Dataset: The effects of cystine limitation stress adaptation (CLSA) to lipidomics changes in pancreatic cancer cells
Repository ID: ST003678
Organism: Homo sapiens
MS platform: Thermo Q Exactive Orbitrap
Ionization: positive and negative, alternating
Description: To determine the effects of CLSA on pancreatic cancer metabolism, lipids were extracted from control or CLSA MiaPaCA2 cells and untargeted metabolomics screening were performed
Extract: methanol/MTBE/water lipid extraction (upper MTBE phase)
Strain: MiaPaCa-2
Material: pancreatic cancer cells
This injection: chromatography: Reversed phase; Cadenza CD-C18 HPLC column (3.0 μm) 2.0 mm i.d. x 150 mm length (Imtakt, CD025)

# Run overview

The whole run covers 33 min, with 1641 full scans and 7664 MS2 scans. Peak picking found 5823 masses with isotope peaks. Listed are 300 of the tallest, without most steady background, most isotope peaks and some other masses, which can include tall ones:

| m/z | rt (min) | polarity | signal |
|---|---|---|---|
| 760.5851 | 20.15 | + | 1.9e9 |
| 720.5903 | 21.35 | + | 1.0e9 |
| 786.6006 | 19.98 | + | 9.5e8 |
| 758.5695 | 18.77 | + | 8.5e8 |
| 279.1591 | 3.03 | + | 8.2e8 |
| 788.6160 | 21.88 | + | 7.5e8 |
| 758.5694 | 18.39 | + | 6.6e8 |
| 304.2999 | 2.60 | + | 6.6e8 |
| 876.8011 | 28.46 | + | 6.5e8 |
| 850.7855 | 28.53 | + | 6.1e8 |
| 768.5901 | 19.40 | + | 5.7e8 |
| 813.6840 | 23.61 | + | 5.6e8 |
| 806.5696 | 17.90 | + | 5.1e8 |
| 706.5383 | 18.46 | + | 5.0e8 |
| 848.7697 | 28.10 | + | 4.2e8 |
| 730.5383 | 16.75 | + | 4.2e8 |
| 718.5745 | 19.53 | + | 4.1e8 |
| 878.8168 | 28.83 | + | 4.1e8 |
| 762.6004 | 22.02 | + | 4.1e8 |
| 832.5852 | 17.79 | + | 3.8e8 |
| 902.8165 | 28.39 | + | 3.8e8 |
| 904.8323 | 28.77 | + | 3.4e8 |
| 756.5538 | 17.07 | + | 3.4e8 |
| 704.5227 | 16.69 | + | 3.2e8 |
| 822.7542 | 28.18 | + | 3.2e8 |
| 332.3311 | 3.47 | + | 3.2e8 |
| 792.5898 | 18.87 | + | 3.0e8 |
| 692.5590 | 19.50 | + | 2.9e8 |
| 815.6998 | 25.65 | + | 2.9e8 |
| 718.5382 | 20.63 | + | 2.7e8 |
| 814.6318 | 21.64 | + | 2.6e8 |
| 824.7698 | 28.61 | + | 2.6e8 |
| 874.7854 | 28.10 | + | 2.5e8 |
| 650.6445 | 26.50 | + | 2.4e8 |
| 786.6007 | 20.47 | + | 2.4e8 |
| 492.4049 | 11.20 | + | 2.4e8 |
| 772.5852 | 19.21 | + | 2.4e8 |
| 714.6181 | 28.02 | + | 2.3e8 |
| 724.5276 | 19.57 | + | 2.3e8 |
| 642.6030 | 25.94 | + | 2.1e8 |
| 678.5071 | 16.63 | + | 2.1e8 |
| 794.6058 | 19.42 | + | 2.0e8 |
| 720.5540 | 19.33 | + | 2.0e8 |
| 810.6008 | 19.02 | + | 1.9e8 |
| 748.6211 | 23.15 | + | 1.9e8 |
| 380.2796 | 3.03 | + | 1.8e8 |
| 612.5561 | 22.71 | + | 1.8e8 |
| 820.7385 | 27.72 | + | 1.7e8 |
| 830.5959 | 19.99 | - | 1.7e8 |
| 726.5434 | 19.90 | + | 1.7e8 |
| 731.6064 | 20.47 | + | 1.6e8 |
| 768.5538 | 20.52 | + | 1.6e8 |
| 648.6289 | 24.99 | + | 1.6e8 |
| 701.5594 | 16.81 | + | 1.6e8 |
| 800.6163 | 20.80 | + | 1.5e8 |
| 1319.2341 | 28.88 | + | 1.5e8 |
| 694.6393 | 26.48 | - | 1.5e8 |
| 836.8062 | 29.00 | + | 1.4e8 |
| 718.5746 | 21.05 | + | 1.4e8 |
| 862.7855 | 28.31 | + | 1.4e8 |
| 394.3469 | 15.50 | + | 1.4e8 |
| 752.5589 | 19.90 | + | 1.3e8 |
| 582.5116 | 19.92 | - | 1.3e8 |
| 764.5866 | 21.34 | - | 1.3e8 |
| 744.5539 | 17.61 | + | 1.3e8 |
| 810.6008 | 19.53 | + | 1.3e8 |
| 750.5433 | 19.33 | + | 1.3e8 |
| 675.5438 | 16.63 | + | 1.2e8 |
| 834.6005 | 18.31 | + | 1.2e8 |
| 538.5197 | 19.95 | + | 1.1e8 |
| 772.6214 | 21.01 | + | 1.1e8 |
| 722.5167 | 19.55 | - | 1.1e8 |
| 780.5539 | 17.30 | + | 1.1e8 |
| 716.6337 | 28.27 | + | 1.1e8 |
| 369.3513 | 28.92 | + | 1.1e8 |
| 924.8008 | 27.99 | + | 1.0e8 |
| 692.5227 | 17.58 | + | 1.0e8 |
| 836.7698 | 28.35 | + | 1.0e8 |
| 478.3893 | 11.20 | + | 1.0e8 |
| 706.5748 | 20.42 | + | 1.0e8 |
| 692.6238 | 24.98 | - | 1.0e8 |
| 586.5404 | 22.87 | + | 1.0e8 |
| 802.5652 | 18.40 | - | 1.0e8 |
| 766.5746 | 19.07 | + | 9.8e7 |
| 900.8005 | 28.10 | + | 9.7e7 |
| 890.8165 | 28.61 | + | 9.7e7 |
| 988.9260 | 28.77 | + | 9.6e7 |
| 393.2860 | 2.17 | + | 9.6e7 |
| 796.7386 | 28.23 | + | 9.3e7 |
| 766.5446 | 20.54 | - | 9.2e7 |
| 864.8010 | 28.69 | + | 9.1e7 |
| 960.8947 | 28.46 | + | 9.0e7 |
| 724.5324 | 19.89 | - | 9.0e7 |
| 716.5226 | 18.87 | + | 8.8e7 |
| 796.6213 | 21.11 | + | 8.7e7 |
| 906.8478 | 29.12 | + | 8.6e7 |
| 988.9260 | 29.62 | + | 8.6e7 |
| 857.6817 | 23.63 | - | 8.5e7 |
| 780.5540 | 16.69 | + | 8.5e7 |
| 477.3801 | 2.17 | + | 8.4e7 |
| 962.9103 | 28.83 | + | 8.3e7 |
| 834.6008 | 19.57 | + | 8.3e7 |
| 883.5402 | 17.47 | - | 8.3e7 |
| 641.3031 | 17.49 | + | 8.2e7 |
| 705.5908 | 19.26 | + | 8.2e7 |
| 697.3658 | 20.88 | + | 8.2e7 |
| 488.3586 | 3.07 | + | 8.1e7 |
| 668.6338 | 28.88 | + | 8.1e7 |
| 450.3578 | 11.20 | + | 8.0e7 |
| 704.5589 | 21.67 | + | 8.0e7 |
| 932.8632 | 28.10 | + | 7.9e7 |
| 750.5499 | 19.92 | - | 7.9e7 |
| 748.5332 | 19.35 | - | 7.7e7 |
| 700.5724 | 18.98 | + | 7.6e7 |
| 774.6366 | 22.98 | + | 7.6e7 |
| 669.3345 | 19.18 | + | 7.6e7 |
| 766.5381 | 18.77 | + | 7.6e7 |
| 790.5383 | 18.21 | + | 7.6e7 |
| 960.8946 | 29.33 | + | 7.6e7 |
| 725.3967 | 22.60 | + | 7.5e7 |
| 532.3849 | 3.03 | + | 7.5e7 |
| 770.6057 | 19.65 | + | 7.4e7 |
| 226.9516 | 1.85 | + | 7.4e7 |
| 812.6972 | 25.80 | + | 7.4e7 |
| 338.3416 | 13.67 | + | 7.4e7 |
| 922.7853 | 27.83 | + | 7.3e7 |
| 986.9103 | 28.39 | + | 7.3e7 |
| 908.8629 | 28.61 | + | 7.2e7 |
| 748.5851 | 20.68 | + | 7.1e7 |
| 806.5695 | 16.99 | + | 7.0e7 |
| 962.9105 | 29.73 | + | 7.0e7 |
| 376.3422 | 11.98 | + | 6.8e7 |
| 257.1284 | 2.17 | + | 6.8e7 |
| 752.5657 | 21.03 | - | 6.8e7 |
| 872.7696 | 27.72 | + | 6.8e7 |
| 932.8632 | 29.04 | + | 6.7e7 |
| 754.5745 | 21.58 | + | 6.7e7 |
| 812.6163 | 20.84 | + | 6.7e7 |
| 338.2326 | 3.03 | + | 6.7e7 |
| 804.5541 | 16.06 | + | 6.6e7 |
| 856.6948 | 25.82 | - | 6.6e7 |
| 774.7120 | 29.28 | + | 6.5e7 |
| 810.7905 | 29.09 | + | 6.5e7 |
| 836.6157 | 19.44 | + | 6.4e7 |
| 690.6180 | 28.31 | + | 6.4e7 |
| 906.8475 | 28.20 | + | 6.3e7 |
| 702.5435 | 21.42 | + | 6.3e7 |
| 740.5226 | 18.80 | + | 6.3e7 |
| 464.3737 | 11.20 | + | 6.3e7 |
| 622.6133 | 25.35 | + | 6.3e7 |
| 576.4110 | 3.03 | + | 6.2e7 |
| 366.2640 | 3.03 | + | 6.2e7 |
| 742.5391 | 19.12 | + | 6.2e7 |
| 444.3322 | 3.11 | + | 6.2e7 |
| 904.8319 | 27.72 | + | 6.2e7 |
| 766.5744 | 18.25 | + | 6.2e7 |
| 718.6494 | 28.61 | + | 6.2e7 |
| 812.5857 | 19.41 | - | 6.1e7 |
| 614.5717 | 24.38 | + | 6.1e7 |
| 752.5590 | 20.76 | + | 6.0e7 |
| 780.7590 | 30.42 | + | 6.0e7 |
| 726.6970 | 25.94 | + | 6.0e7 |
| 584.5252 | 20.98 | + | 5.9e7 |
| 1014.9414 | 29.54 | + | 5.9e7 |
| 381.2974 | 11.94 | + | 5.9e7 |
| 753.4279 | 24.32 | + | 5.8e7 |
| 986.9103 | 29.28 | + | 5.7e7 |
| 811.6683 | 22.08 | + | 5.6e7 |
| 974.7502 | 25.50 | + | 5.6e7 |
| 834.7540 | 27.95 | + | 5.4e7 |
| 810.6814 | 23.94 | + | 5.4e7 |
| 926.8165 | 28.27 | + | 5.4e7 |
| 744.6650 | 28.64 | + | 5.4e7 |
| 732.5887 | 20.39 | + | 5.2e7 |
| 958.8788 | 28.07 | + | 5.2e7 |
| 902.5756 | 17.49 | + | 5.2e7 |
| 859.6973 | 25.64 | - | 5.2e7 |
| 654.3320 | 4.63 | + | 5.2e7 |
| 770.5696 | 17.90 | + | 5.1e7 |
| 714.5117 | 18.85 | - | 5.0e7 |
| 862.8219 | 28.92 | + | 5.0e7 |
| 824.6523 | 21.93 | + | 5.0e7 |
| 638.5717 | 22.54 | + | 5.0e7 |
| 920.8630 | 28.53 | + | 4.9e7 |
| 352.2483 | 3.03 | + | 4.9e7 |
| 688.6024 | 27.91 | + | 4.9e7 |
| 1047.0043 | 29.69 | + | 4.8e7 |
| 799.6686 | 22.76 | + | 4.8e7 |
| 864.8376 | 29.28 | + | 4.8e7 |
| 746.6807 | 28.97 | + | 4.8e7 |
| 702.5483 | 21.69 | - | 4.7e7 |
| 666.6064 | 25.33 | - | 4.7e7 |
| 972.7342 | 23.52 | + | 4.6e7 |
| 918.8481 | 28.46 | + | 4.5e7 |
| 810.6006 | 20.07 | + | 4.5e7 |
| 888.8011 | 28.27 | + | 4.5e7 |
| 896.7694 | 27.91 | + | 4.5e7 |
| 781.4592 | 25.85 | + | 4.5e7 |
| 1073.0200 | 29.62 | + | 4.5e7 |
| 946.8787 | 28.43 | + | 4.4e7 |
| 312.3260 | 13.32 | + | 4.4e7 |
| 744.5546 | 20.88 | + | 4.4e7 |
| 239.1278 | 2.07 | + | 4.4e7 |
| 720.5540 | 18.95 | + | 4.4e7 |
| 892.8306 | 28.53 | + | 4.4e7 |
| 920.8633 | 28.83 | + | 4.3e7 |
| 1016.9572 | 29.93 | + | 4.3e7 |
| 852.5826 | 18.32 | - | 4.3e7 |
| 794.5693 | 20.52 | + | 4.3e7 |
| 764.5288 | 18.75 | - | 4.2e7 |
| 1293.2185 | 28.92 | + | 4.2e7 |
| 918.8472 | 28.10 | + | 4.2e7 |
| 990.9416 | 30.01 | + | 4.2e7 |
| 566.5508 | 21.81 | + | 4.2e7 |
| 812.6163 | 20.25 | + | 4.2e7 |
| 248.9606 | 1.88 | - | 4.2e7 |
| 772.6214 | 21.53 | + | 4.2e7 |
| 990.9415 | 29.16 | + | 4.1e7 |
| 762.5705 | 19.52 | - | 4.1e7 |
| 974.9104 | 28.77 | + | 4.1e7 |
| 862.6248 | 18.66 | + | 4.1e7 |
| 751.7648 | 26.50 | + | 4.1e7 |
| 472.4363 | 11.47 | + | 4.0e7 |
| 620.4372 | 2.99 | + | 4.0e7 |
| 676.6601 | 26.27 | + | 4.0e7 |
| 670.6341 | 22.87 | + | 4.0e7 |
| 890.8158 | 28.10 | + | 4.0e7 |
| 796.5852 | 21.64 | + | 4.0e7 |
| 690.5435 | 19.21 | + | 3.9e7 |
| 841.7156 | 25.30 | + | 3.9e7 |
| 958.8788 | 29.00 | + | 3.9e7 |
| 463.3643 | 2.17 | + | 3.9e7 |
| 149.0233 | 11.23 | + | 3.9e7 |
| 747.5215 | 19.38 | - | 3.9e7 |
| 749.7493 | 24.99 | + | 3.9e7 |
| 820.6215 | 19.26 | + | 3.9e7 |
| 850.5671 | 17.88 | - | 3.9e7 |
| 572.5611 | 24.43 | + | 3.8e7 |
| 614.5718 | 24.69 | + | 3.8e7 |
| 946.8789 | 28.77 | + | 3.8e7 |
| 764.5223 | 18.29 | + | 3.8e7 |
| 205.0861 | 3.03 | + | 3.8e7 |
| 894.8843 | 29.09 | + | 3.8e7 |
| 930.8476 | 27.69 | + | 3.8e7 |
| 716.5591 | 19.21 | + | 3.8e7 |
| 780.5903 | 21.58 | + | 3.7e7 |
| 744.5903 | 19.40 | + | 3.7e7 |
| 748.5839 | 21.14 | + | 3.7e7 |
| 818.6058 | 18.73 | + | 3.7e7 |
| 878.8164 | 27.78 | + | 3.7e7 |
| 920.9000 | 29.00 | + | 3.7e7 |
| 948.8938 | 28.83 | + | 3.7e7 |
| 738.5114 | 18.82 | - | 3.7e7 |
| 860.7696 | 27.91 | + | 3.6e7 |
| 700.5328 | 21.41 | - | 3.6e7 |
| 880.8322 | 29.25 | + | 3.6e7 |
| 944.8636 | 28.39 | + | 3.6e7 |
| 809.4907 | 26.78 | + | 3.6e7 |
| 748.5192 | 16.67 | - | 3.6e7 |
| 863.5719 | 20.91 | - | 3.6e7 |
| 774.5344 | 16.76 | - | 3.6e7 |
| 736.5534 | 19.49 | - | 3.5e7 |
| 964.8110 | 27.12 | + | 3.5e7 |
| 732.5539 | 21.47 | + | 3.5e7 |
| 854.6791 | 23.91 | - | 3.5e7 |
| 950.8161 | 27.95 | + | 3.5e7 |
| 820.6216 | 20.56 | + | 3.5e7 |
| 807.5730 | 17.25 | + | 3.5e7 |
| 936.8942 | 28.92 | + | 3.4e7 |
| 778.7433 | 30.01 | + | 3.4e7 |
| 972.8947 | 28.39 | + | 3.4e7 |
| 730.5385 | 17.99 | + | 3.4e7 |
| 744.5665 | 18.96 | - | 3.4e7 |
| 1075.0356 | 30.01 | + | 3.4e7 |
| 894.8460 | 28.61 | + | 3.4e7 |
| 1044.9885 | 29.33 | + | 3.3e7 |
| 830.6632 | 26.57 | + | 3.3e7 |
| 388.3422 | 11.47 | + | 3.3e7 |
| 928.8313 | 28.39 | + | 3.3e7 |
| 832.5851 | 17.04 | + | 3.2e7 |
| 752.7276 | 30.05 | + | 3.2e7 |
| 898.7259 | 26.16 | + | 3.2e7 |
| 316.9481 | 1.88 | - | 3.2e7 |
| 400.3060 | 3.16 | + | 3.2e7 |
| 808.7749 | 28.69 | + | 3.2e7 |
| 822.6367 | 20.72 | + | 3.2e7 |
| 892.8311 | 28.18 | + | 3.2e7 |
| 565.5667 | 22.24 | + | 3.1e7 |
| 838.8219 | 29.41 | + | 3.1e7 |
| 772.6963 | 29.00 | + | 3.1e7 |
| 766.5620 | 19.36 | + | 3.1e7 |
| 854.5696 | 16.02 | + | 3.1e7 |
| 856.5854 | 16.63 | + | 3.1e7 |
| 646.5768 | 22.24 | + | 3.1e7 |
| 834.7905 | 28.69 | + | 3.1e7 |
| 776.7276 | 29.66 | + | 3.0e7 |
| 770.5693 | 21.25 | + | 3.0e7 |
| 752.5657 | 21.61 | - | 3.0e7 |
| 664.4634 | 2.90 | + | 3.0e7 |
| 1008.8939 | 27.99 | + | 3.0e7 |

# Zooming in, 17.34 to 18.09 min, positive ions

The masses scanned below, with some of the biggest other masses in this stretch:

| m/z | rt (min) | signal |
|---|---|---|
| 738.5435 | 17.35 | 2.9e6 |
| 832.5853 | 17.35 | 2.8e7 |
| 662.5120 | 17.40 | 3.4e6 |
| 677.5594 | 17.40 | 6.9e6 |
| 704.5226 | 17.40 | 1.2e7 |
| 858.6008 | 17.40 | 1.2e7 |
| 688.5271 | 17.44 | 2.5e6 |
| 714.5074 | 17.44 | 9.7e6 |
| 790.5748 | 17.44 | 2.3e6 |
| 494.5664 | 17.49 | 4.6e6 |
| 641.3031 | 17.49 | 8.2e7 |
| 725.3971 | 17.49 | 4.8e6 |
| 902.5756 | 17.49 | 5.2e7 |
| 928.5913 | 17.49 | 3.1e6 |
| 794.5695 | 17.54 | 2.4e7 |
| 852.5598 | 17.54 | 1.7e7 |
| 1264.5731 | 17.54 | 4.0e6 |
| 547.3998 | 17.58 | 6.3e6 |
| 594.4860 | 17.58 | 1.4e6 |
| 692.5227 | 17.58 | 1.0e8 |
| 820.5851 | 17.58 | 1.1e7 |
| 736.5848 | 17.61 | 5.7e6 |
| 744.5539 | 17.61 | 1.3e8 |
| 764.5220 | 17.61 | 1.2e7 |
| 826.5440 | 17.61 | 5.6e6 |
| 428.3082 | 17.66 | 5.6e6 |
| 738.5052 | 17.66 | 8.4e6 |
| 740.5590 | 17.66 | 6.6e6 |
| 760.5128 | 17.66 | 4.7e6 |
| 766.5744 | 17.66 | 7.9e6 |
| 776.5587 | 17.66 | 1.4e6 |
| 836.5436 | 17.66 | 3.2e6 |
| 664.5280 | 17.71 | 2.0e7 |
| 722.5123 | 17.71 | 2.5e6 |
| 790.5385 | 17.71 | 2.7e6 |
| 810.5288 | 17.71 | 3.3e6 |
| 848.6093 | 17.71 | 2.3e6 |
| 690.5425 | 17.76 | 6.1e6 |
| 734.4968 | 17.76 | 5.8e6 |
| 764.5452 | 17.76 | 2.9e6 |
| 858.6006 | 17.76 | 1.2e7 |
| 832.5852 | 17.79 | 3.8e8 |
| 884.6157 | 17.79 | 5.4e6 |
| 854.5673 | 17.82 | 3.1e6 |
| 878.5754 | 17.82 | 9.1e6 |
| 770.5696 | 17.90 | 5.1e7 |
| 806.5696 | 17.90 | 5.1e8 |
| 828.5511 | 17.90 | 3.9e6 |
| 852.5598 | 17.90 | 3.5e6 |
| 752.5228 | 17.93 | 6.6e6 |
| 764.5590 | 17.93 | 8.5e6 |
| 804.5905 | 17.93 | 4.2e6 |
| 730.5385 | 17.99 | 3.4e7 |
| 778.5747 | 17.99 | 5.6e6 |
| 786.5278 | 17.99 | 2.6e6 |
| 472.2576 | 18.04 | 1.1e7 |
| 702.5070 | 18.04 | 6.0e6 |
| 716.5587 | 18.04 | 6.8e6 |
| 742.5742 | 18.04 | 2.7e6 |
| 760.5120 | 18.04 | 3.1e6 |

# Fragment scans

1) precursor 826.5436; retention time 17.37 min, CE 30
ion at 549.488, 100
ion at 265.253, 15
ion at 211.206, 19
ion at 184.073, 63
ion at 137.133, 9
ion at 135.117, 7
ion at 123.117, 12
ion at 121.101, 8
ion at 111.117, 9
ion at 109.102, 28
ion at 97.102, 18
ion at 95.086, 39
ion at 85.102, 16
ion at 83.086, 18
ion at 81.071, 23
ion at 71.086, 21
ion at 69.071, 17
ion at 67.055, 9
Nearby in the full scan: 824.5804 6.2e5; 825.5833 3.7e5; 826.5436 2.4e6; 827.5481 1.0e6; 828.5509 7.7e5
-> Composition C41H81NO13P+; not identified further. Class: Glycerophospholipids.
Peaks:
- 549.488: C35H65O4+
- 265.253: C18H33O+
- 211.206: C14H27O+
- 184.073: C5H15NO4P+
- 137.133: C10H17+
- 135.117: C10H15+
- 123.117: C9H15+
- 121.101: C9H13+
- 111.117: C8H15+
- 109.102: C8H13+
- 97.102: C7H13+
- 95.086: C7H11+
- 85.102: C6H13+
- 83.086: C6H11+
- 81.071: C6H9+
- 71.086: C5H11+
- 69.071: C5H9+
- 67.055: C5H7+

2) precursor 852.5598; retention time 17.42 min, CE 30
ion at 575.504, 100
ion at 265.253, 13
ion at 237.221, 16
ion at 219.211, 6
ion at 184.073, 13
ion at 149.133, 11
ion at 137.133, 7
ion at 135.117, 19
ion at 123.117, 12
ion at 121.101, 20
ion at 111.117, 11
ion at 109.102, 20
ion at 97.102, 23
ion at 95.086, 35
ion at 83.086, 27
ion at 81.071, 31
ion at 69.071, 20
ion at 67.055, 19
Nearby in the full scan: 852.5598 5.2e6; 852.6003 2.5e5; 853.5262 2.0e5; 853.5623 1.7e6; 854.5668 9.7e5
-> Lipid: PI 34:2 (C43H79O13P, [M+NH4]+).
Peaks:
- 575.504: C37H67O4+
- 265.253: C18H33O+
- 237.221: C16H29O+
- 219.211: C16H27+
- 149.133: C11H17+
- 137.133: C10H17+
- 135.117: C10H15+
- 123.117: C9H15+
- 121.101: C9H13+
- 111.117: C8H15+
- 109.102: C8H13+
- 97.102: C7H13+
- 95.086: C7H11+
- 83.086: C6H11+
- 81.071: C6H9+
- 69.071: C5H9+
- 67.055: C5H7+

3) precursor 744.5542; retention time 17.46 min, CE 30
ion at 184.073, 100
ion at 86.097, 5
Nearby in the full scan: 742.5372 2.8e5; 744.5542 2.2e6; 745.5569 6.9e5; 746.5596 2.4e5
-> C41H79NO8P+; most likely C41H78NO8P as [M+H]+. No structure assigned. Class: Glycerophospholipids.
Peaks:
- 184.073: C5H15NO4P+
- 86.097: C5H12N+

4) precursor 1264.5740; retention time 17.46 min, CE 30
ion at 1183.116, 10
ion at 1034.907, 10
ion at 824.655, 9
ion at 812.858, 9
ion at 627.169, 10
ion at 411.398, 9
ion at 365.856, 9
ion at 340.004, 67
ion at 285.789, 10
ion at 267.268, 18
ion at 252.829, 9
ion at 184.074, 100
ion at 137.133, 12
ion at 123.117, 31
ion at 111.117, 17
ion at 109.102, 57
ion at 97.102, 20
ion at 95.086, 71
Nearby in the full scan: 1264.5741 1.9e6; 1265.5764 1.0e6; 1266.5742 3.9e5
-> By mass alone: 137.133 C10H17+, 123.117 C9H15+, 111.117 C8H15+, 109.102 C8H13+, 97.102 C7H13+, 95.086 C7H11+.

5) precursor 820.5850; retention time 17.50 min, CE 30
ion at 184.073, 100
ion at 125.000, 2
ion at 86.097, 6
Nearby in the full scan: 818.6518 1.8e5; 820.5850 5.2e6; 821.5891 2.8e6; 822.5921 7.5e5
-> C47H83NO8P+; most likely C47H82NO8P as [M+H]+. No structure assigned. Class: Glycerophospholipids.
Peaks:
- 184.073: C5H15NO4P+
- 86.097: C5H12N+

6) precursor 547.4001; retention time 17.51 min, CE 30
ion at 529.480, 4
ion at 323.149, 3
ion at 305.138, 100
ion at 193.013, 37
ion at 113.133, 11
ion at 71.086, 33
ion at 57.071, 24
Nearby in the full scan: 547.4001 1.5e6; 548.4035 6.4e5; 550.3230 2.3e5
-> Composition C33H55O6+; not identified further. Class: Benzene and substituted derivatives.
Peaks:
- 305.138: C17H21O5+
- 193.013: C9H5O5+
- 113.133: C8H17+
- 71.086: C5H11+
- 57.071: C4H9+

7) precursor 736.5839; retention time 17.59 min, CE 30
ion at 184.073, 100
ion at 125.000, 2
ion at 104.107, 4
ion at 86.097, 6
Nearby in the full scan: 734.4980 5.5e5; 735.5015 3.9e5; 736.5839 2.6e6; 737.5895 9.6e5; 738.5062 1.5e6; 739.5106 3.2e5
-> A weak lead: PC O-32:0;O, C40H82NO8P, [M+H]+.
Peaks:
- 184.073: C5H15NO4P+
- 86.097: C5H12N+

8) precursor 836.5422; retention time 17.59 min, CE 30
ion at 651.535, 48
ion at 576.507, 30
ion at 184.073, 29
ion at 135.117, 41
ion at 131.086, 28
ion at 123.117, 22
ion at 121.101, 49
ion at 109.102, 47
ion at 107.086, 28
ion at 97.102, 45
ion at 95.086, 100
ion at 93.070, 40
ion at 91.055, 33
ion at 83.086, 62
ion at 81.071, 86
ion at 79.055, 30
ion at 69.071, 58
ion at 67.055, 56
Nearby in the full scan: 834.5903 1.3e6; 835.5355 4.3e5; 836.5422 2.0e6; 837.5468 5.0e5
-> phosphatidylserine; PS 40:6; C46H78NO10P; [M+H]+. Only the total of carbons and double bonds is known.
Peaks:
- 135.117: C10H15+
- 131.086: C10H11+
- 123.117: C9H15+
- 121.101: C9H13+
- 109.102: C8H13+
- 107.086: C8H11+
- 97.102: C7H13+
- 95.086: C7H11+
- 93.070: C7H9+
- 91.055: C7H7+
- 83.086: C6H11+
- 81.071: C6H9+
- 79.055: C6H7+
- 69.071: C5H9+
- 67.055: C5H7+

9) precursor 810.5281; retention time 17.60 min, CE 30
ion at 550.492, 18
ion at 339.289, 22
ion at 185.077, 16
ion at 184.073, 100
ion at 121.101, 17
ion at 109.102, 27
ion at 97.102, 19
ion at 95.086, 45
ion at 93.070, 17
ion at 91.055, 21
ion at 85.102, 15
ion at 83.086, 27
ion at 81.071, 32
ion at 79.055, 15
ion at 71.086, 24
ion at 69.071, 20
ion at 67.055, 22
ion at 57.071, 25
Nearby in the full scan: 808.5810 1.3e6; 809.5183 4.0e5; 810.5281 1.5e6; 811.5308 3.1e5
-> C44H77NO10P+; most likely C44H76NO10P as [M+H]+. No structure assigned. Class: Glycerophospholipids.
Peaks:
- 339.289: C21H39O3+
- 184.073: C5H15NO4P+
- 121.101: C9H13+
- 109.102: C8H13+
- 97.102: C7H13+
- 95.086: C7H11+
- 93.070: C7H9+
- 91.055: C7H7+
- 85.102: C6H13+
- 83.086: C6H11+
- 81.071: C6H9+
- 79.055: C6H7+
- 71.086: C5H11+
- 69.071: C5H9+
- 67.055: C5H7+
- 57.071: C4H9+

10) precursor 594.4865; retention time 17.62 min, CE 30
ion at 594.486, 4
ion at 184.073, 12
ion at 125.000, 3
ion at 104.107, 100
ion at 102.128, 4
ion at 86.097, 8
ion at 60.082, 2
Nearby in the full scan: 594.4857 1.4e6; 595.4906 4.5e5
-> Composition C32H69NO6P+; not identified further. Class: Glycerophospholipids.
Peaks:
- 594.486: C32H69NO6P+ precursor
- 184.073: C5H15NO4P+
- 104.107: C5H14NO+
- 102.128: C6H16N+
- 86.097: C5H12N+

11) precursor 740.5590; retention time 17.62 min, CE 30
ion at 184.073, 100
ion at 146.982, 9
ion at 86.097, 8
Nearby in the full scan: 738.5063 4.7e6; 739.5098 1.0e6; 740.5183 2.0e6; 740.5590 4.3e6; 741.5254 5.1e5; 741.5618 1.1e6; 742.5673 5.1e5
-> Probably PC O-34:4, C42H78NO7P, as [M+H]+.
Peaks:
- 184.073: C5H15NO4P+
- 86.097: C5H12N+

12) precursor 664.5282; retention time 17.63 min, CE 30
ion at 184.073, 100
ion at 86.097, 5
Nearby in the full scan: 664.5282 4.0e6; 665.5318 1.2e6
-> Level 3: PC O-28:0 | C36H74NO7P | [M+H]+. Sum composition; the individual chains are not resolved.
Peaks:
- 184.073: C5H15NO4P+
- 86.097: C5H12N+

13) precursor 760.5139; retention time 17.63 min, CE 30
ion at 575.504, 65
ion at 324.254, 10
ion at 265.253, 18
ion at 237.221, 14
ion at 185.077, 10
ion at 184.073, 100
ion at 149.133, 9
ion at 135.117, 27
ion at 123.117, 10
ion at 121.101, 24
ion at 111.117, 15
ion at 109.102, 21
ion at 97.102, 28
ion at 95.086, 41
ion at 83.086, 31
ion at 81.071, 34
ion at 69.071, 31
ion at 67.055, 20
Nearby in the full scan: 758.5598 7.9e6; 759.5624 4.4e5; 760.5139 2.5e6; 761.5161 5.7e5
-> C40H75NO10P+; most likely C40H74NO10P as [M+H]+. No structure assigned. Class: Glycerophospholipids.
Peaks:
- 575.504: C37H67O4+
- 324.254: C19H34NO3+
- 265.253: C18H33O+
- 237.221: C16H29O+
- 184.073: C5H15NO4P+
- 149.133: C11H17+
- 135.117: C10H15+
- 123.117: C9H15+
- 121.101: C9H13+
- 111.117: C8H15+
- 109.102: C8H13+
- 97.102: C7H13+
- 95.086: C7H11+
- 83.086: C6H11+
- 81.071: C6H9+
- 69.071: C5H9+
- 67.055: C5H7+

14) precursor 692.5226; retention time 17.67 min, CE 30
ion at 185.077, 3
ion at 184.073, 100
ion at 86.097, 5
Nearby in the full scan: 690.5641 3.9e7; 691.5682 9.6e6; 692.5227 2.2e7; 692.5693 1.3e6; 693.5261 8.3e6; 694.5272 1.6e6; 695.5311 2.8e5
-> Lipid: PC 29:0 (C37H74NO8P, [M+H]+). Sum composition; the individual chains are not resolved.
Peaks:
- 184.073: C5H15NO4P+
- 86.097: C5H12N+

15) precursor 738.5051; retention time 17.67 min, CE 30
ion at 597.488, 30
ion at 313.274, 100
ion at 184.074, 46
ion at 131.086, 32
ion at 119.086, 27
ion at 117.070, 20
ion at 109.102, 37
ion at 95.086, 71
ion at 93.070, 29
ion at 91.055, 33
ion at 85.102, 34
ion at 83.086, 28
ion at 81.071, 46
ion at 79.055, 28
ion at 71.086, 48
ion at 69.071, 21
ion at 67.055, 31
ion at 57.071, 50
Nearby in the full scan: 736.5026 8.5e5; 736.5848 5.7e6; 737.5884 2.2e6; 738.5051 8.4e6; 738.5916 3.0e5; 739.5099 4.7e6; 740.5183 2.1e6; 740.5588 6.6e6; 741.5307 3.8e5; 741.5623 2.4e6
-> Composition C41H73NO8P+; not identified further. Class: Glycerophospholipids.
Peaks:
- 597.488: C39H65O4+
- 313.274: C19H37O3+
- 184.074: C5H15NO4P+
- 131.086: C10H11+
- 119.086: C9H11+
- 117.070: C9H9+
- 109.102: C8H13+
- 95.086: C7H11+
- 93.070: C7H9+
- 91.055: C7H7+
- 85.102: C6H13+
- 83.086: C6H11+
- 81.071: C6H9+
- 79.055: C6H7+
- 71.086: C5H11+
- 69.071: C5H9+
- 67.055: C5H7+
- 57.071: C4H9+

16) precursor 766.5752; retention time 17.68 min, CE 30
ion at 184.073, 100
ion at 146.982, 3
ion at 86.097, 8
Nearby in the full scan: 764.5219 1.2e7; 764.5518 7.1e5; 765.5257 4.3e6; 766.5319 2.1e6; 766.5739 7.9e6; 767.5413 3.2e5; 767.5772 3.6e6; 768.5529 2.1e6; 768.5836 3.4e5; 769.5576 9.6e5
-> Composition C44H81NO7P+; not identified further. Class: Glycerophospholipids.
Peaks:
- 184.073: C5H15NO4P+
- 86.097: C5H12N+

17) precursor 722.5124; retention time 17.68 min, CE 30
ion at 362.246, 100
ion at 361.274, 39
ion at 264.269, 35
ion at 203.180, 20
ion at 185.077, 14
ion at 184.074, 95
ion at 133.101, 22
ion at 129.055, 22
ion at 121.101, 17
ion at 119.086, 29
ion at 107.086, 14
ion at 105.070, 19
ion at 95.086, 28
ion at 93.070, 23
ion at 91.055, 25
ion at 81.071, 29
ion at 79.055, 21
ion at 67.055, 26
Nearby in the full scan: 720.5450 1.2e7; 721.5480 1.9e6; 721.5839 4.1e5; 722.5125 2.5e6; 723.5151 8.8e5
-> Composition C41H73NO7P+; not identified further. Class: Glycerophospholipids.
Peaks:
- 362.246: C18H37NO4P+
- 361.274: C23H37O3+
- 264.269: C18H34N+
- 203.180: C15H23+
- 184.074: C5H15NO4P+
- 133.101: C10H13+
- 129.055: C6H9O3+
- 121.101: C9H13+
- 119.086: C9H11+
- 107.086: C8H11+
- 105.070: C8H9+
- 95.086: C7H11+
- 93.070: C7H9+
- 91.055: C7H7+
- 81.071: C6H9+
- 79.055: C6H7+
- 67.055: C5H7+

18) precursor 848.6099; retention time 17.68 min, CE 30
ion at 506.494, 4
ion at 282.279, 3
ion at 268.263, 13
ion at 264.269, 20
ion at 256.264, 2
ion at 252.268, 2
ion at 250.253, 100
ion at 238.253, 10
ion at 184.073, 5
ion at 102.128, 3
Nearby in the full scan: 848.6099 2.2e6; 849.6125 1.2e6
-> C45H86NO13+; most likely C45H85NO13 as [M+H]+. No structure assigned. Class: Sphingolipids.
Peaks:
- 268.263: C17H34NO+
- 264.269: C18H34N+
- 250.253: C17H32N+
- 238.253: C16H32N+

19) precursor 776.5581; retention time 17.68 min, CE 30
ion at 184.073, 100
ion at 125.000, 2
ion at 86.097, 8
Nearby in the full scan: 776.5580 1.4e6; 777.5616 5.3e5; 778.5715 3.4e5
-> C45H79NO7P+; most likely C45H78NO7P as [M+H]+. No structure assigned. Class: Glycerophospholipids.
Peaks:
- 184.073: C5H15NO4P+
- 86.097: C5H12N+

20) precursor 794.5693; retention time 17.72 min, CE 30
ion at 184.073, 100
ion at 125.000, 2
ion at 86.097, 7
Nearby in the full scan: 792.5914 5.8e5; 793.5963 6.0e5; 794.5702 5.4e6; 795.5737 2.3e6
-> C45H81NO8P+; most likely C45H80NO8P as [M+H]+. No structure assigned. Class: Glycerophospholipids.
Peaks:
- 184.073: C5H15NO4P+
- 86.097: C5H12N+

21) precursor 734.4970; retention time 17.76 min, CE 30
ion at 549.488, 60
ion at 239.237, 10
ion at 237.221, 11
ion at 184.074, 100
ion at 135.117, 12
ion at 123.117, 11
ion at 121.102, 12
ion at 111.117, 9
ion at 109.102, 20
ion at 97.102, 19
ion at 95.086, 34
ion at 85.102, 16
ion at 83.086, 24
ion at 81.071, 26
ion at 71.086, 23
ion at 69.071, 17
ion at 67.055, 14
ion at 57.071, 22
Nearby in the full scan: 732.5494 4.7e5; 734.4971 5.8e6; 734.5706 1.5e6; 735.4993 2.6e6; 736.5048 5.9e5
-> Lipid: PS 32:1 (C38H72NO10P, [M+H]+). Sum composition; the individual chains are not resolved.
Peaks:
- 549.488: C35H65O4+
- 239.237: C16H31O+
- 237.221: C16H29O+
- 135.117: C10H15+
- 123.117: C9H15+
- 121.102: C9H13+
- 111.117: C8H15+
- 109.102: C8H13+
- 97.102: C7H13+
- 95.086: C7H11+
- 85.102: C6H13+
- 83.086: C6H11+
- 81.071: C6H9+
- 71.086: C5H11+
- 69.071: C5H9+
- 67.055: C5H7+
- 57.071: C4H9+

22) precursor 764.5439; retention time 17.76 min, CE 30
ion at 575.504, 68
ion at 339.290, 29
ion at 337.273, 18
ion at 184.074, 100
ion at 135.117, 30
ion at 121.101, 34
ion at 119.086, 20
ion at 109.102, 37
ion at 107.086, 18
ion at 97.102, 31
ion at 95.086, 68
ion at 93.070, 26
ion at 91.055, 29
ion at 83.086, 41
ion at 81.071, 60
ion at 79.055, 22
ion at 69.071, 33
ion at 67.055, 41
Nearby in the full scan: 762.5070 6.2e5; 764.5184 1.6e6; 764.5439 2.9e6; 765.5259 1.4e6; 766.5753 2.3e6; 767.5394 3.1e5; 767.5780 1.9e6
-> Best ion formula, uncertain: C40H79NO10P+. Class: Glycerophospholipids.
Peaks:
- 575.504: C37H67O4+
- 339.290: C21H39O3+
- 337.273: C21H37O3+
- 184.074: C5H15NO4P+
- 135.117: C10H15+
- 121.101: C9H13+
- 119.086: C9H11+
- 109.102: C8H13+
- 107.086: C8H11+
- 97.102: C7H13+
- 95.086: C7H11+
- 93.070: C7H9+
- 91.055: C7H7+
- 83.086: C6H11+
- 81.071: C6H9+
- 79.055: C6H7+
- 69.071: C5H9+
- 67.055: C5H7+

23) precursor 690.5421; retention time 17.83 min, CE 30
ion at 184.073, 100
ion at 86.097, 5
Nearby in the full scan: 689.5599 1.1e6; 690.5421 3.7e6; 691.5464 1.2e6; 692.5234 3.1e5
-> Lipid: PC O-30:1 (C38H76NO7P, [M+H]+). Sum composition; the individual chains are not resolved.
Peaks:
- 184.073: C5H15NO4P+
- 86.097: C5H12N+

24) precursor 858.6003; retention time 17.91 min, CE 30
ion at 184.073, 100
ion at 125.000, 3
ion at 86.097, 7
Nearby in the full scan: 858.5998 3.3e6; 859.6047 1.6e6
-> Fragments are those of a phosphatidylcholine. Mass fits PC 42:8, C50H84NO8P, as [M+H]+. Only the total of carbons and double bonds is known.
Peaks:
- 184.073: C5H15NO4P+
- 86.097: C5H12N+

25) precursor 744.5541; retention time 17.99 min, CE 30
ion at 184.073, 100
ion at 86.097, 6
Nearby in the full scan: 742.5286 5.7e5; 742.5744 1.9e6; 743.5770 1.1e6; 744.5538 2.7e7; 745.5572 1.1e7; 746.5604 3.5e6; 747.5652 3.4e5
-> C41H79NO8P+; most likely C41H78NO8P as [M+H]+. No structure assigned. Class: Glycerophospholipids.
Peaks:
- 184.073: C5H15NO4P+
- 86.097: C5H12N+

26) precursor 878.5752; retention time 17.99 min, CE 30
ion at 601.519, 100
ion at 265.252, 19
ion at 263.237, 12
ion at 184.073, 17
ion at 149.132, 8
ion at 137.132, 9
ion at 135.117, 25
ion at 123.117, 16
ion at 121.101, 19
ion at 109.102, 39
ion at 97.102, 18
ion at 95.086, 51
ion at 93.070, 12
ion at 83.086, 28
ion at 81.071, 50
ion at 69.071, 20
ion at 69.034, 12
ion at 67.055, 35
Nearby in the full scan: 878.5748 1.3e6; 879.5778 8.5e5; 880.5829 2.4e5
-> [M+NH4]+ of PI 36:3, C45H81O13P (rule-based lipid annotation).
Peaks:
- 601.519: C39H69O4+
- 265.252: C18H33O+
- 263.237: C18H31O+
- 149.132: C11H17+
- 137.132: C10H17+
- 135.117: C10H15+
- 123.117: C9H15+
- 121.101: C9H13+
- 109.102: C8H13+
- 97.102: C7H13+
- 95.086: C7H11+
- 93.070: C7H9+
- 83.086: C6H11+
- 81.071: C6H9+
- 69.071: C5H9+
- 69.034: C4H5O+
- 67.055: C5H7+

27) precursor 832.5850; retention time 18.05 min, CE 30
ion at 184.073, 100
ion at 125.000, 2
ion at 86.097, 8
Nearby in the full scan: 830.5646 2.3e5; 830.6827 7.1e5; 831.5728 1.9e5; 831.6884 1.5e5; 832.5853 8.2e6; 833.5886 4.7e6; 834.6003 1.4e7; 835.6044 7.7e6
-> PC 40:7, C48H82NO8P, [M+H]+; phosphatidylcholine by its class-specific fragments.
Peaks:
- 184.073: C5H15NO4P+
- 86.097: C5H12N+

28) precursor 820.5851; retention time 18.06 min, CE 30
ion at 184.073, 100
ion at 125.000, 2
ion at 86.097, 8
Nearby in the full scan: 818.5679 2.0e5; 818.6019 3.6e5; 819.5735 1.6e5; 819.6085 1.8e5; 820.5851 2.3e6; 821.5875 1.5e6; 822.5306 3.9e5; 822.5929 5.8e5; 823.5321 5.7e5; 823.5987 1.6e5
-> Composition C47H83NO8P+; not identified further. Class: Glycerophospholipids.
Peaks:
- 184.073: C5H15NO4P+
- 86.097: C5H12N+

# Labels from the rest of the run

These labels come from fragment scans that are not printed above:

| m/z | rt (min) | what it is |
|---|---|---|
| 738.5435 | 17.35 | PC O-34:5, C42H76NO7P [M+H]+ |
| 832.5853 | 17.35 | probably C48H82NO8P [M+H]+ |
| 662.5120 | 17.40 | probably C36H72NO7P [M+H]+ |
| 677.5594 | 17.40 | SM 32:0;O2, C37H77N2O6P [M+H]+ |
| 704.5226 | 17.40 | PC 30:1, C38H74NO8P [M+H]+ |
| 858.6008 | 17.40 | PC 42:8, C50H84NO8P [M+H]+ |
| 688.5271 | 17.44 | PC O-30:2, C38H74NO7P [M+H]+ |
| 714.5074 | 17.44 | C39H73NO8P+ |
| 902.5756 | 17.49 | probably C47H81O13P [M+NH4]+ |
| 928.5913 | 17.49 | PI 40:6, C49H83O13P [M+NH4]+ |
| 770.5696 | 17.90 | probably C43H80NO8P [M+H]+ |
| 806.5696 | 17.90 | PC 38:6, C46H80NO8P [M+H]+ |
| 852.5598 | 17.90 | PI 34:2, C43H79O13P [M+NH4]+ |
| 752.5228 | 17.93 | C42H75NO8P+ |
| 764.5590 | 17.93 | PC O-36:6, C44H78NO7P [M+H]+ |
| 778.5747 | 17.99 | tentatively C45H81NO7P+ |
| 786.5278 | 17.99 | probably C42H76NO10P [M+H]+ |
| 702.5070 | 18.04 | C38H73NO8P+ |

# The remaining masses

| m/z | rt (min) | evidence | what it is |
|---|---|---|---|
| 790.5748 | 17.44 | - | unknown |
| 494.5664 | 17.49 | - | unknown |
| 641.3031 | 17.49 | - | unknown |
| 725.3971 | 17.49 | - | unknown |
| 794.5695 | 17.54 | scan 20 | probably C45H80NO8P [M+H]+ |
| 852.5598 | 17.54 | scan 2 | PI 34:2, C43H79O13P [M+NH4]+ |
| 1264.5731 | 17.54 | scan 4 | unknown |
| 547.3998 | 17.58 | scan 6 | C33H55O6+ |
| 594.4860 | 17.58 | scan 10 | C32H69NO6P+ |
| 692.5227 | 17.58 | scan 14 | PC 29:0, C37H74NO8P [M+H]+ |
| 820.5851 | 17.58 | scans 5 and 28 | probably C47H82NO8P [M+H]+ |
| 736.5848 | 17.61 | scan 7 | tentatively PC O-32:0;O, C40H82NO8P [M+H]+ |
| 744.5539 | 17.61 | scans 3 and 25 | probably C41H78NO8P [M+H]+ |
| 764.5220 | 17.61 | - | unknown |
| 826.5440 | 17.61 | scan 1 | C41H81NO13P+ |
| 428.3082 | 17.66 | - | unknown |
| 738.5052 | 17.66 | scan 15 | C41H73NO8P+ |
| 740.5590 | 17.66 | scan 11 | likely PC O-34:4, C42H78NO7P [M+H]+ |
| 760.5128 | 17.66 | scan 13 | probably C40H74NO10P [M+H]+ |
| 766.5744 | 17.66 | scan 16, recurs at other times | C44H81NO7P+ (perhaps background, or a peak's tail) |
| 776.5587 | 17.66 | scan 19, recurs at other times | probably C45H78NO7P [M+H]+ (perhaps background, or a peak's tail) |
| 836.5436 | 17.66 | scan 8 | PS 40:6, C46H78NO10P [M+H]+ |
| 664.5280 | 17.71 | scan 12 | PC O-28:0, C36H74NO7P [M+H]+ |
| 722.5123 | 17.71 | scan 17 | C41H73NO7P+ |
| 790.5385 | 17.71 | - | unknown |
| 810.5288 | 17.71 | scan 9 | probably C44H76NO10P [M+H]+ |
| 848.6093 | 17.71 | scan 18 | probably C45H85NO13 [M+H]+ |
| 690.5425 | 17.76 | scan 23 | PC O-30:1, C38H76NO7P [M+H]+ |
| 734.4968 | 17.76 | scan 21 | PS 32:1, C38H72NO10P [M+H]+ |
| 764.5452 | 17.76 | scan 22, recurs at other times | tentatively C40H79NO10P+ (perhaps background, or a peak's tail) |
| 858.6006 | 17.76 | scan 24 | PC 42:8, C50H84NO8P [M+H]+ |
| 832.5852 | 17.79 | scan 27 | PC 40:7, C48H82NO8P [M+H]+ |
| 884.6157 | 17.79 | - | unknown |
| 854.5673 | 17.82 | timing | probably [M+Na]+ of the molecule that gives 832.5852 (PC 40:7) |
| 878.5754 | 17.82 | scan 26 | PI 36:3, C45H81O13P [M+NH4]+ |
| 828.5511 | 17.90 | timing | probably [M+Na]+ of the molecule that gives 806.5696 (PC 38:6) |
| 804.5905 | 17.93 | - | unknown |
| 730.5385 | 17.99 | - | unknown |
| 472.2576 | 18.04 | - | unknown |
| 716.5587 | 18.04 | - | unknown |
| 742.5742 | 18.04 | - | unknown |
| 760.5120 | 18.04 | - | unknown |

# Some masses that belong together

- At 17.79 min, 2 masses probably come from one molecule, PC 40:7 (C48H82NO8P): 832.5852 [M+H]+ and 854.5673 [M+Na]+.
- At 17.90 min, 2 masses probably come from one molecule, PC 38:6 (C46H80NO8P): 806.5696 [M+H]+ and 828.5511 [M+Na]+.